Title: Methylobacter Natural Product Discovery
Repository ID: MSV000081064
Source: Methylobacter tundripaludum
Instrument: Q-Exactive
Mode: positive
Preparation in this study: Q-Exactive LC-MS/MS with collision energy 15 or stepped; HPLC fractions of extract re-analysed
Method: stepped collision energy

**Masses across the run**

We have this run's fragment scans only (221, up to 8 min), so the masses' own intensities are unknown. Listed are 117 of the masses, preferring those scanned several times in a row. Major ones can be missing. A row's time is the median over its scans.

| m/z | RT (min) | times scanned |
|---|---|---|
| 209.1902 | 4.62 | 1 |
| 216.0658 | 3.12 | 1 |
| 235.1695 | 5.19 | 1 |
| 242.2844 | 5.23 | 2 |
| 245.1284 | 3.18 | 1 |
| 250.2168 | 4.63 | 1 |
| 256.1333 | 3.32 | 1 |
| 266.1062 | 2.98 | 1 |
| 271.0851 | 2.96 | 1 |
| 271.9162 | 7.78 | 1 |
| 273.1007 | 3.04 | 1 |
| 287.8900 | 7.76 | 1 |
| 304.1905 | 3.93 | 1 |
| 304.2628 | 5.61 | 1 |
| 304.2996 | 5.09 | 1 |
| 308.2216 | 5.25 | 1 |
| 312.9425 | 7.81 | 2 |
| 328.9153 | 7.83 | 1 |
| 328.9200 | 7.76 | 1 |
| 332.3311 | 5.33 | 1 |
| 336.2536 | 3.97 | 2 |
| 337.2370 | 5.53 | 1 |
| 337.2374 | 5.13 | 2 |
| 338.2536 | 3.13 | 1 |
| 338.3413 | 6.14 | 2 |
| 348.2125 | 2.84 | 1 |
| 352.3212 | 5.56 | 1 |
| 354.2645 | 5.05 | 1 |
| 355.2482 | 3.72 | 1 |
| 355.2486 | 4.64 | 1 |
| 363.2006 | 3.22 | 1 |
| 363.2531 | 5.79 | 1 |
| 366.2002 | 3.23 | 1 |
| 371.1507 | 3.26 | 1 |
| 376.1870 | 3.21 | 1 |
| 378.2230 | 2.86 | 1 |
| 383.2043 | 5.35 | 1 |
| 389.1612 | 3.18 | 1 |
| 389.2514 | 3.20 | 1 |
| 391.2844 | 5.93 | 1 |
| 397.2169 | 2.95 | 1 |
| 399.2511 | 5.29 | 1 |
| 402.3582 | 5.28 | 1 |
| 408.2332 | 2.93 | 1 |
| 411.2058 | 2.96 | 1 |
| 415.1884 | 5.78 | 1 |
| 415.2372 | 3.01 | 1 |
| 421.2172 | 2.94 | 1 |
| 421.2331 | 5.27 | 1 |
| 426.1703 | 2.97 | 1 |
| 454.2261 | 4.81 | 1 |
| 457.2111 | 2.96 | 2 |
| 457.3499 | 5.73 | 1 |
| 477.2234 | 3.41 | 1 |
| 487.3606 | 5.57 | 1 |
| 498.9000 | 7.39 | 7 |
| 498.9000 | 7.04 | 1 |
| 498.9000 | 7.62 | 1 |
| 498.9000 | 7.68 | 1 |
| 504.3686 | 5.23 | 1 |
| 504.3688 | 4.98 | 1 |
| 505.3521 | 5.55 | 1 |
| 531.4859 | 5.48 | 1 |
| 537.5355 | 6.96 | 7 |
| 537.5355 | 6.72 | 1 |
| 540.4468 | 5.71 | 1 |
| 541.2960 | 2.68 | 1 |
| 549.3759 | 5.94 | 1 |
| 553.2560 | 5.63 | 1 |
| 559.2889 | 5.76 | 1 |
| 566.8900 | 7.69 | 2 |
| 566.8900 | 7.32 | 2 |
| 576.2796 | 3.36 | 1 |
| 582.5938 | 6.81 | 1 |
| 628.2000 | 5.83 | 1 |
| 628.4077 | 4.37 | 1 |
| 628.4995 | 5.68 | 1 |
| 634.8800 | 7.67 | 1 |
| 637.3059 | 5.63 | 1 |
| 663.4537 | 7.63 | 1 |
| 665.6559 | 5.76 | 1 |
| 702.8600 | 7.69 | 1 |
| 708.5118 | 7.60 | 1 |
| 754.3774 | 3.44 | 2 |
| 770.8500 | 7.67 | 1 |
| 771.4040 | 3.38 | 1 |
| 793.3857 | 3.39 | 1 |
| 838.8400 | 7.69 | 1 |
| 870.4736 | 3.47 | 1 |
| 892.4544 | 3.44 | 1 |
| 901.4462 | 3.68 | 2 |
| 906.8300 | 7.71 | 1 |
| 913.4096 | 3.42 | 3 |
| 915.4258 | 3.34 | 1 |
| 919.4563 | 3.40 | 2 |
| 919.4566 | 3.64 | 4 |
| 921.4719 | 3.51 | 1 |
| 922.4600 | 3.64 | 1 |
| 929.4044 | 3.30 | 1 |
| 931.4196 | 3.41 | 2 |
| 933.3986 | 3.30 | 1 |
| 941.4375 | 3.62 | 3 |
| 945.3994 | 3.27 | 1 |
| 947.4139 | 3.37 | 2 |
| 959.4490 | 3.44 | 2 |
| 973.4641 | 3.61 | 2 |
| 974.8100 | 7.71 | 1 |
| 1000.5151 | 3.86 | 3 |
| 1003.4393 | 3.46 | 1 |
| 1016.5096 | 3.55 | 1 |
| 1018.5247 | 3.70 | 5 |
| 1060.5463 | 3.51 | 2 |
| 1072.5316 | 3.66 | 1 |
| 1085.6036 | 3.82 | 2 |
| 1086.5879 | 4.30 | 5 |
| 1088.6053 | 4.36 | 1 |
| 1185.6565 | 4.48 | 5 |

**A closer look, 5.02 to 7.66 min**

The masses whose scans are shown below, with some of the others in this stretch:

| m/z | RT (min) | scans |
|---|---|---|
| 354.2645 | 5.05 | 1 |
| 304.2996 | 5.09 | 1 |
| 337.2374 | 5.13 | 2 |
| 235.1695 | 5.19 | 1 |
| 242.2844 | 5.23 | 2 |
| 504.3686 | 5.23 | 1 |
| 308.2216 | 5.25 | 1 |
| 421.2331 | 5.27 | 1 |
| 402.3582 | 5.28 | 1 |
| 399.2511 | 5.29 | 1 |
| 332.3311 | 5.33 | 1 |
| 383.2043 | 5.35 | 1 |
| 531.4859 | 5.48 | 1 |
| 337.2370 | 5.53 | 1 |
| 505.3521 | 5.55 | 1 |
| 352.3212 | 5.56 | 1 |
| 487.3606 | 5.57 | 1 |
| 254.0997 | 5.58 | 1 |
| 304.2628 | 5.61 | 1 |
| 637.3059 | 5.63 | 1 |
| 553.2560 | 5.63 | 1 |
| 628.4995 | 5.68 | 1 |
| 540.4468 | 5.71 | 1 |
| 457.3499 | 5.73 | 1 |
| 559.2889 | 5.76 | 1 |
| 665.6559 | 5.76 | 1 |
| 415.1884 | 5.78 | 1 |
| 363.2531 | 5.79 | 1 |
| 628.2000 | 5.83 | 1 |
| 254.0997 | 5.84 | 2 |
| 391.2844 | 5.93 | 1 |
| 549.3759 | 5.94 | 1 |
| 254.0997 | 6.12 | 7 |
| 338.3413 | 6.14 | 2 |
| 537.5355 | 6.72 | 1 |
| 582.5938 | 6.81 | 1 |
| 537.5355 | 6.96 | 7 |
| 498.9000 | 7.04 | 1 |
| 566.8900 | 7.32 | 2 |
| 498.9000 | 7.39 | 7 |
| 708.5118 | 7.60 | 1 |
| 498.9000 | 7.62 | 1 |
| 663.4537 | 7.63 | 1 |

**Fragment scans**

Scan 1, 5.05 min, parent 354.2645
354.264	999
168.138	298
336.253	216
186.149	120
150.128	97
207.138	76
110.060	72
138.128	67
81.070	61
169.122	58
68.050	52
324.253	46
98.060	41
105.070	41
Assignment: Ion formula C20H36NO4+; adduct and structure open. Estimated probability 0.92.
Annotated peaks:
  354.264 precursor
  336.253 C20H34NO3+ (H2O lost)
  324.253 C19H34NO3+ (CH2O lost)
  207.138 C13H19O2+
  186.149 C10H20NO2+
  169.122 C10H17O2+
  168.138 C10H18NO+
  150.128 C10H16N+
  138.128 C9H16N+
  110.060 C6H8NO+
  105.070 C8H9+
  98.060 C5H8NO+
  81.070 C6H9+
  68.050 C4H6N+

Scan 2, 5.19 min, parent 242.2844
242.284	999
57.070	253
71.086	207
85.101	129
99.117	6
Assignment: Ion formula C16H36N+; adduct and structure open. Estimated probability 1.00. Class: Organonitrogen compounds.
Annotated peaks:
  242.284 precursor
  85.101 C6H13+
  71.086 C5H11+
  57.070 C4H9+

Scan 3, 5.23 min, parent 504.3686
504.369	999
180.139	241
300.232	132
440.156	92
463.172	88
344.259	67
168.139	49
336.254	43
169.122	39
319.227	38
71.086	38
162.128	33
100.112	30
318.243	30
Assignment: Ion formula probably C30H50NO5+. Estimated probability 0.57.
Annotated peaks:
  504.369 precursor
  344.259 C22H34NO2+
  336.254 C20H34NO3+
  319.227 C20H31O3+
  318.243 C20H32NO2+
  300.232 C20H30NO+
  180.139 C11H18NO+
  169.122 C10H17O2+
  168.139 C10H18NO+
  162.128 C11H16N+
  100.112 C6H14N+
  71.086 C5H11+

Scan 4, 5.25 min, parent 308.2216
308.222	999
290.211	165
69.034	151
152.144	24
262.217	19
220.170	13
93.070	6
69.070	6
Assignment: Likely formula C18H29NO3 ([M+H]+, ion C18H30NO3+). Estimated probability 0.86.
Ranked candidates for C18H29NO3 [M+H]+:
  O=C(O)CC1(CN2CC3(CCCCC3)CC2=O)CCCCC1: 0.46
  none of these: 0.54
Annotated peaks:
  308.222 precursor
  290.211 C18H28NO2+ (H2O lost)
  262.217 C17H28NO+ (CH2O2 lost)
  220.170 C14H22NO+ (C4H8O2 lost)
  152.144 C10H18N+
  69.034 C4H5O+

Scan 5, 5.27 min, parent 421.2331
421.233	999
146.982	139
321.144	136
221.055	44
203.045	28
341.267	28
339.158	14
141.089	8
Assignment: Likely formula C18H39O7P ([M+Na]+, ion C18H39NaO7P+). Estimated probability 1.00. Class: Organic phosphoric acids and derivatives.
Ranked candidates for C18H39O7P [M+Na]+:
  Tri(butoxyethyl)phosphate, CCCCOCCOP(=O)(OCCOCCCC)OCCOCCCC: 0.17
  none of these: 0.83
Annotated peaks:
  421.233 precursor
  341.267 C18H38NaO4+ (HPO3 lost)
  321.144 C12H27NaO6P+
  221.055 C6H15NaO5P+
  203.045 C6H13NaO4P+
  146.982 C2H5NaO4P+
  141.089 C6H14NaO2+

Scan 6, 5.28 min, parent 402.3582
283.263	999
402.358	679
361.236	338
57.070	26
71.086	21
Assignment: Ion formula C23H48NO4+; adduct and structure open. Estimated probability 0.99.
Ranked candidates for C23H48NO4 [M]+:
  2-hexadecanoyloxyethyl-bis(2-hydroxyethyl)-methylazanium, CCCCCCCCCCCCCCCC(=O)OCC[N+](C)(CCO)CCO: 0.37
  none of these: 0.63
Annotated peaks:
  402.358 precursor
  283.263 C18H35O2+

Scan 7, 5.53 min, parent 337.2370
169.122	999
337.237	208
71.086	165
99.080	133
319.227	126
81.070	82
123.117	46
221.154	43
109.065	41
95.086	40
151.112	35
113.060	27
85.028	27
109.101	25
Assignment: Ion formula C20H33O4+; adduct and structure open. Estimated probability 1.00.
Annotated peaks:
  337.237 precursor
  319.227 C20H31O3+ (H2O lost)
  221.154 C14H21O2+
  169.122 C10H17O2+
  123.117 C9H15+
  109.065 C7H9O+
  99.080 C6H11O+
  81.070 C6H9+
  71.086 C5H11+

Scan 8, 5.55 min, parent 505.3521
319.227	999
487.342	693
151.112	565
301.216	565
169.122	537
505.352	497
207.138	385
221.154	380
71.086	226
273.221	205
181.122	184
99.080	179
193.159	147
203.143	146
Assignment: Ion formula C30H49O6+; adduct and structure open. Estimated probability 0.99.
Annotated peaks:
  505.352 precursor
  487.342 C30H47O5+ (H2O lost)
  319.227 C20H31O3+
  301.216 C20H29O2+
  273.221 C19H29O+
  221.154 C14H21O2+
  207.138 C13H19O2+
  203.143 C14H19O+
  193.159 C13H21O+
  181.122 C11H17O2+
  169.122 C10H17O2+
  151.112 C10H15O+
  99.080 C6H11O+
  71.086 C5H11+

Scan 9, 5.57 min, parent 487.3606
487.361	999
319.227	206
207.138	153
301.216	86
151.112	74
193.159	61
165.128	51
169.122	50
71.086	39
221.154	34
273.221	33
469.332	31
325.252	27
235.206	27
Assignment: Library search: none. No formula scored well. Fragments with one fitting formula: 169.122 C10H17O2+, 165.128 C11H17O+, 151.112 C10H15O+, 71.086 C5H11+.

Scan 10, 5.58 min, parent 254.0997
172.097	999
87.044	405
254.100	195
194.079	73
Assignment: Tentatively 2-[acetyl(2-acetyloxyethyl)amino]ethyl acetate, CC(=O)OCCN(CCOC(C)=O)C(C)=O (C10H17NO5, [M+Na]+). Estimated probability 0.65. Class: Carboxylic acids and derivatives.
Ranked candidates for C10H17NO5 [M+Na]+:
  2-[acetyl(2-acetyloxyethyl)amino]ethyl acetate, CC(=O)OCCN(CCOC(C)=O)C(C)=O: 0.65
  none of these: 0.35
Annotated peaks:
  254.100 precursor
  194.079 C8H13NNaO3+ (C2H4O2 lost)
  172.097 C8H14NO3+ (C2H3NaO2 lost)
  87.044 C4H7O2+

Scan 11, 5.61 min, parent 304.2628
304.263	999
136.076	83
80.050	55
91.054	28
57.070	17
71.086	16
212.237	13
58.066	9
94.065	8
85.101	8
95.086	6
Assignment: Ion formula C20H34NO+; adduct and structure open. Estimated probability 0.99.
Annotated peaks:
  304.263 precursor
  212.237 C14H30N+ (C6H4O lost)
  136.076 C8H10NO+
  95.086 C7H11+
  94.065 C6H8N+
  91.054 C7H7+
  85.101 C6H13+
  80.050 C5H6N+
  71.086 C5H11+
  58.066 C3H8N+
  57.070 C4H9+

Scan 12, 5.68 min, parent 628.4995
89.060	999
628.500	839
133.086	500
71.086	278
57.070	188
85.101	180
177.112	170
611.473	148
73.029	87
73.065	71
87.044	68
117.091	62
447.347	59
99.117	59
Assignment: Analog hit: Polidocanol | CCCCCCCCCCCCOCCOCCOCCOCCOCCOCCOCCOCCOCCO | [M+NH4]+ | delta +28.0313 | +C2H4. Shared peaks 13, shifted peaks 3. Ion C32H70NO10+, neutral C32H66O10. Most simply C2H4 more (chain two carbons longer, or two methyls), position undetermined. The formula is firmer than the structure.
Annotated peaks:
  628.500 precursor
  611.473 C32H67O10+ (NH3 lost)
  177.112 C8H17O4+
  133.086 C6H13O3+
  117.091 C6H13O2+
  99.117 C7H15+
  89.060 C4H9O2+
  87.044 C4H7O2+
  85.101 C6H13+
  73.065 C4H9O+
  71.086 C5H11+
  57.070 C4H9+

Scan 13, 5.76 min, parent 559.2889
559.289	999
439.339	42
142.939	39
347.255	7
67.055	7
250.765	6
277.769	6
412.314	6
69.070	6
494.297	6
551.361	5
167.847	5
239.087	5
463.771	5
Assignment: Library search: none. No formula scored well. Fragments with one fitting formula: 69.070 C5H9+, 67.055 C5H7+.

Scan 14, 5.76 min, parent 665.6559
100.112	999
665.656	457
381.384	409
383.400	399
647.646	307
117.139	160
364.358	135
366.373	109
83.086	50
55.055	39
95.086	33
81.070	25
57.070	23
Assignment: Likely formula C42H84N2O3 ([M+H]+, ion C42H85N2O3+). Estimated probability 0.99. Class: Fatty Acyls.
Ranked candidates for C42H84N2O3 [M+H]+:
  CCCCCCCCCCCCCCCCCC(=O)NCCCCCCNC(=O)CCCCCCCCCCC(O)CCCCCC (in silico): 0.18
  CCCCCCCCCCCCCCCCCC(=O)NCCCCCCNC(=O)CC(O)CCCCCCCCCCCCCCC (in silico): 0.03
  none of these: 0.79
Annotated peaks:
  665.656 precursor
  647.646 C42H83N2O2+ (H2O lost)
  383.400 C24H51N2O+
  381.384 C24H49N2O+
  366.373 C24H48NO+
  364.358 C24H46NO+
  117.139 C6H17N2+
  100.112 C6H14N+
  83.086 C6H11+

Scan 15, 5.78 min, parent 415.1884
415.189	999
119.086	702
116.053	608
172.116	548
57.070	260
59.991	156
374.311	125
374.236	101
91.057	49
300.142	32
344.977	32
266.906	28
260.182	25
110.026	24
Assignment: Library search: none. Candidate ion formulas, none certain: C19H31N2O6S+ 0.09. Fragments with one fitting formula: 119.086 C9H11+, 57.070 C4H9+.

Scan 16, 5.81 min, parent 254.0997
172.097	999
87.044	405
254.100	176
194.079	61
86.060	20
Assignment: Tentatively 2-[acetyl(2-acetyloxyethyl)amino]ethyl acetate, CC(=O)OCCN(CCOC(C)=O)C(C)=O (C10H17NO5, [M+Na]+). Estimated probability 0.65. Class: Carboxylic acids and derivatives.
Ranked candidates for C10H17NO5 [M+Na]+:
  2-[acetyl(2-acetyloxyethyl)amino]ethyl acetate, CC(=O)OCCN(CCOC(C)=O)C(C)=O: 0.65
  none of these: 0.35
Annotated peaks:
  254.100 precursor
  194.079 C8H13NNaO3+ (C2H4O2 lost)
  172.097 C8H14NO3+ (C2H3NaO2 lost)
  87.044 C4H7O2+

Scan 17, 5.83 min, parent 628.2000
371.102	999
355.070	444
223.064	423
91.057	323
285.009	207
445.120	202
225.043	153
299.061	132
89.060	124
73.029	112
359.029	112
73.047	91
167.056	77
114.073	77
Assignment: Reads as siloxane background ion. Estimated probability 0.95.

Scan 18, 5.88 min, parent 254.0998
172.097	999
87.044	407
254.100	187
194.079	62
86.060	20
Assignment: Tentatively 2-[acetyl(2-acetyloxyethyl)amino]ethyl acetate, CC(=O)OCCN(CCOC(C)=O)C(C)=O (C10H17NO5, [M+Na]+). Estimated probability 0.65. Class: Carboxylic acids and derivatives.
Ranked candidates for C10H17NO5 [M+Na]+:
  2-[acetyl(2-acetyloxyethyl)amino]ethyl acetate, CC(=O)OCCN(CCOC(C)=O)C(C)=O: 0.65
  none of these: 0.35
Annotated peaks:
  254.100 precursor
  194.079 C8H13NNaO3+ (C2H4O2 lost)
  172.097 C8H14NO3+ (C2H3NaO2 lost)
  87.044 C4H7O2+

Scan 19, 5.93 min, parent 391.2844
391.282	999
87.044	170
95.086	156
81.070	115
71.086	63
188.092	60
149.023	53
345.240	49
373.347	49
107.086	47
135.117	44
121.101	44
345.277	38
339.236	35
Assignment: Ion formula C24H39O4+; adduct and structure open. Estimated probability 0.95.
Ranked candidates for C24H38O4 [M+H]+:
  CC1(O)CC2(C)C(CCC2C2(C)OCCO2)C2CC=C3CC(O)CCC3(C)C21: 0.19
  CC1CC2C3CCC4CC(O)CCC4(C)C3C(=O)CC2(C)C1C1(C)OCCO1: 0.06
  CC1=CC2CC(C)=C(CCC3(C)CCC(C(C)C(=O)O)OO3)C(C)(C)C2CC1: 0.06
  CC1CC2(C)C(CCC3C4CCC(C5(C)OCCO5)C4(C)CC(=O)C32)CC1O: 0.05
  none of these: 0.64
Annotated peaks:
  391.282 precursor
  149.023 C8H5O3+
  135.117 C10H15+
  121.101 C9H13+
  107.086 C8H11+
  95.086 C7H11+
  87.044 C4H7O2+
  81.070 C6H9+
  71.086 C5H11+

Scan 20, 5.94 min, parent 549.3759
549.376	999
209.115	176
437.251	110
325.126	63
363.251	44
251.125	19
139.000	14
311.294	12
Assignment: Ion formula probably C30H54NaO7+. Estimated probability 0.81.
Ranked candidates for C30H54O7 [M+Na]+:
  CC(=O)C(C)(C)CC(C)(C)C(=O)OCCC(C)(C)OCCC(C)(C)OC(=O)C(C)(C)CC(C)(C)C(C)=O: 0.12
  none of these: 0.88
Annotated peaks:
  549.376 precursor
  437.251 C22H38NaO7+
  363.251 C20H36NaO4+
  325.126 C14H22NaO7+
  311.294 C20H39O2+
  251.125 C12H20NaO4+
  209.115 C10H18NaO3+
  139.000 C4H4NaO4+

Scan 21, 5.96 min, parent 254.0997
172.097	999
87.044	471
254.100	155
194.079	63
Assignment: Tentatively 2-[acetyl(2-acetyloxyethyl)amino]ethyl acetate, CC(=O)OCCN(CCOC(C)=O)C(C)=O (C10H17NO5, [M+Na]+). Estimated probability 0.65. Class: Carboxylic acids and derivatives.
Ranked candidates for C10H17NO5 [M+Na]+:
  2-[acetyl(2-acetyloxyethyl)amino]ethyl acetate, CC(=O)OCCN(CCOC(C)=O)C(C)=O: 0.65
  none of these: 0.35
Annotated peaks:
  254.100 precursor
  194.079 C8H13NNaO3+ (C2H4O2 lost)
  172.097 C8H14NO3+ (C2H3NaO2 lost)
  87.044 C4H7O2+

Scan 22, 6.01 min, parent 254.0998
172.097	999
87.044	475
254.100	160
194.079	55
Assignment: Tentatively 2-[acetyl(2-acetyloxyethyl)amino]ethyl acetate, CC(=O)OCCN(CCOC(C)=O)C(C)=O (C10H17NO5, [M+Na]+). Estimated probability 0.65. Class: Carboxylic acids and derivatives.
Ranked candidates for C10H17NO5 [M+Na]+:
  2-[acetyl(2-acetyloxyethyl)amino]ethyl acetate, CC(=O)OCCN(CCOC(C)=O)C(C)=O: 0.65
  none of these: 0.35
Annotated peaks:
  254.100 precursor
  194.079 C8H13NNaO3+ (C2H4O2 lost)
  172.097 C8H14NO3+ (C2H3NaO2 lost)
  87.044 C4H7O2+

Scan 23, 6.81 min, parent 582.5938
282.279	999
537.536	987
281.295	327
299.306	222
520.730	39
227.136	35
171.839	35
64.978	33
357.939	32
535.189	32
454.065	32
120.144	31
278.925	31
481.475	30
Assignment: Likely N-[2-(hexadecanoylamino)ethyl]octadecanamide, CCCCCCCCCCCCCCCCCC(=O)NCCNC(=O)CCCCCCCCCCCCCCC or a close isomer (C36H72N2O2, [M+NH4]+). Estimated probability 0.71.
Annotated peaks:
  537.536 C34H69N2O2+ (C2H7N lost)
  299.306 C18H39N2O+
  282.279 C18H36NO+
  281.295 C18H37N2+

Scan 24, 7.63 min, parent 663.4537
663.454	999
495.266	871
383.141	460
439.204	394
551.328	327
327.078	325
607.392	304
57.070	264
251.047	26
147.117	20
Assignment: Ion formula C42H64O4P+; adduct and structure open. Estimated probability 1.00. Class: Organic phosphoric acids and derivatives.
Annotated peaks:
  663.454 precursor
  607.392 C38H56O4P+ (C4H8 lost)
  551.328 C34H48O4P+
  495.266 C30H40O4P+
  439.204 C26H32O4P+
  383.141 C22H24O4P+
  327.078 C18H16O4P+
  57.070 C4H9+

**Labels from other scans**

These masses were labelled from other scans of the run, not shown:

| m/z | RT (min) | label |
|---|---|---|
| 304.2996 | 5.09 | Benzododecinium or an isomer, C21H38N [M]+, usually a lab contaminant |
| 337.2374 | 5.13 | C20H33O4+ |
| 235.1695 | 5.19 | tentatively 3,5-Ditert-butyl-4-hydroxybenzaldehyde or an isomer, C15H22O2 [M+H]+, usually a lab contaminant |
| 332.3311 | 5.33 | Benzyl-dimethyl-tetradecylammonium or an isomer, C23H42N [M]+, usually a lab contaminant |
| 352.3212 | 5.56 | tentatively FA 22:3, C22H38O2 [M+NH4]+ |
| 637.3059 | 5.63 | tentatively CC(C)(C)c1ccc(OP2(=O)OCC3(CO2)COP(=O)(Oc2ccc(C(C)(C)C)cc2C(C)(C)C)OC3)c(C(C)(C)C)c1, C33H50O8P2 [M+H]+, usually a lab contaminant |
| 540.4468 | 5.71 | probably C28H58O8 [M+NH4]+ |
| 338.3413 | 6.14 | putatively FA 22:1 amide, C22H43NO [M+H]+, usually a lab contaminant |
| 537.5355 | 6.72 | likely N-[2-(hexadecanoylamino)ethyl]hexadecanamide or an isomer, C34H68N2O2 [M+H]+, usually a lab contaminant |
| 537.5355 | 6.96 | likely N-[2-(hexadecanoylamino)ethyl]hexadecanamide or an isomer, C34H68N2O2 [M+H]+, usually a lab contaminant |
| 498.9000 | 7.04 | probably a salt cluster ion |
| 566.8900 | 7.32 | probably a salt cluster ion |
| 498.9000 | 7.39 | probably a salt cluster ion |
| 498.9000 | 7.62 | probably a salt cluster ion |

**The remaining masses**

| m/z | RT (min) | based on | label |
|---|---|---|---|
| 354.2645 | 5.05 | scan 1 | C20H36NO4+ |
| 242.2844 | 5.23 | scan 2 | C16H36N+ |
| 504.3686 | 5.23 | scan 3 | tentatively C30H50NO5+ |
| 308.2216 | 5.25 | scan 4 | probably C18H29NO3 [M+H]+ |
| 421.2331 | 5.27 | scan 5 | probably C18H39O7P [M+Na]+ |
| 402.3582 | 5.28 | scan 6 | C23H48NO4+ |
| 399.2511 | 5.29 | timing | probably [M+H]+ of the molecule that gives 421.2331 (C18H39O7P) |
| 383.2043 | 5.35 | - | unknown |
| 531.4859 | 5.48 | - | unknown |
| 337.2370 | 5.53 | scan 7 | C20H33O4+ |
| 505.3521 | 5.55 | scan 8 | C30H49O6+ |
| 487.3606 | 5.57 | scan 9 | unknown |
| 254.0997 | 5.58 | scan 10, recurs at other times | tentatively 2-[acetyl(2-acetyloxyethyl)amino]ethyl acetate, C10H17NO5 [M+Na]+, usually a lab contaminant (perhaps background, or a peak's tail) |
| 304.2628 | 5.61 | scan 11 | C20H34NO+ |
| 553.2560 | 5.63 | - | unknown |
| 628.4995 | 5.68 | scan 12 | probably C32H66O10 [M+NH4]+ |
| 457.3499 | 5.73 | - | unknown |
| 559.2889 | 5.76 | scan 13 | unknown |
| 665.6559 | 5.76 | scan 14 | probably C42H84N2O3 [M+H]+ |
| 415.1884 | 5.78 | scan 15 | unknown |
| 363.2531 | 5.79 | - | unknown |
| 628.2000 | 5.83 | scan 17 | probably a siloxane background ion |
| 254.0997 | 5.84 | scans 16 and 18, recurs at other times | tentatively 2-[acetyl(2-acetyloxyethyl)amino]ethyl acetate, C10H17NO5 [M+Na]+, usually a lab contaminant (perhaps background, or a peak's tail) |
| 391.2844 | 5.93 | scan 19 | C24H39O4+ |
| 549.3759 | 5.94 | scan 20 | tentatively C30H54NaO7+ |
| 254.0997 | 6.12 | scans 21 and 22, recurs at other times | tentatively 2-[acetyl(2-acetyloxyethyl)amino]ethyl acetate, C10H17NO5 [M+Na]+, usually a lab contaminant (perhaps background, or a peak's tail) |
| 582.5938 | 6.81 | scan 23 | likely N-[2-(hexadecanoylamino)ethyl]octadecanamide or an isomer, C36H72N2O2 [M+NH4]+, usually a lab contaminant |
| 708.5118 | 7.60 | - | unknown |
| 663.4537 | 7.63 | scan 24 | C42H64O4P+ |

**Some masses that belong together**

- At 5.27 min, 2 masses probably come from one molecule, C18H39O7P: 421.2331 [M+Na]+ and 399.2511 [M+H]+.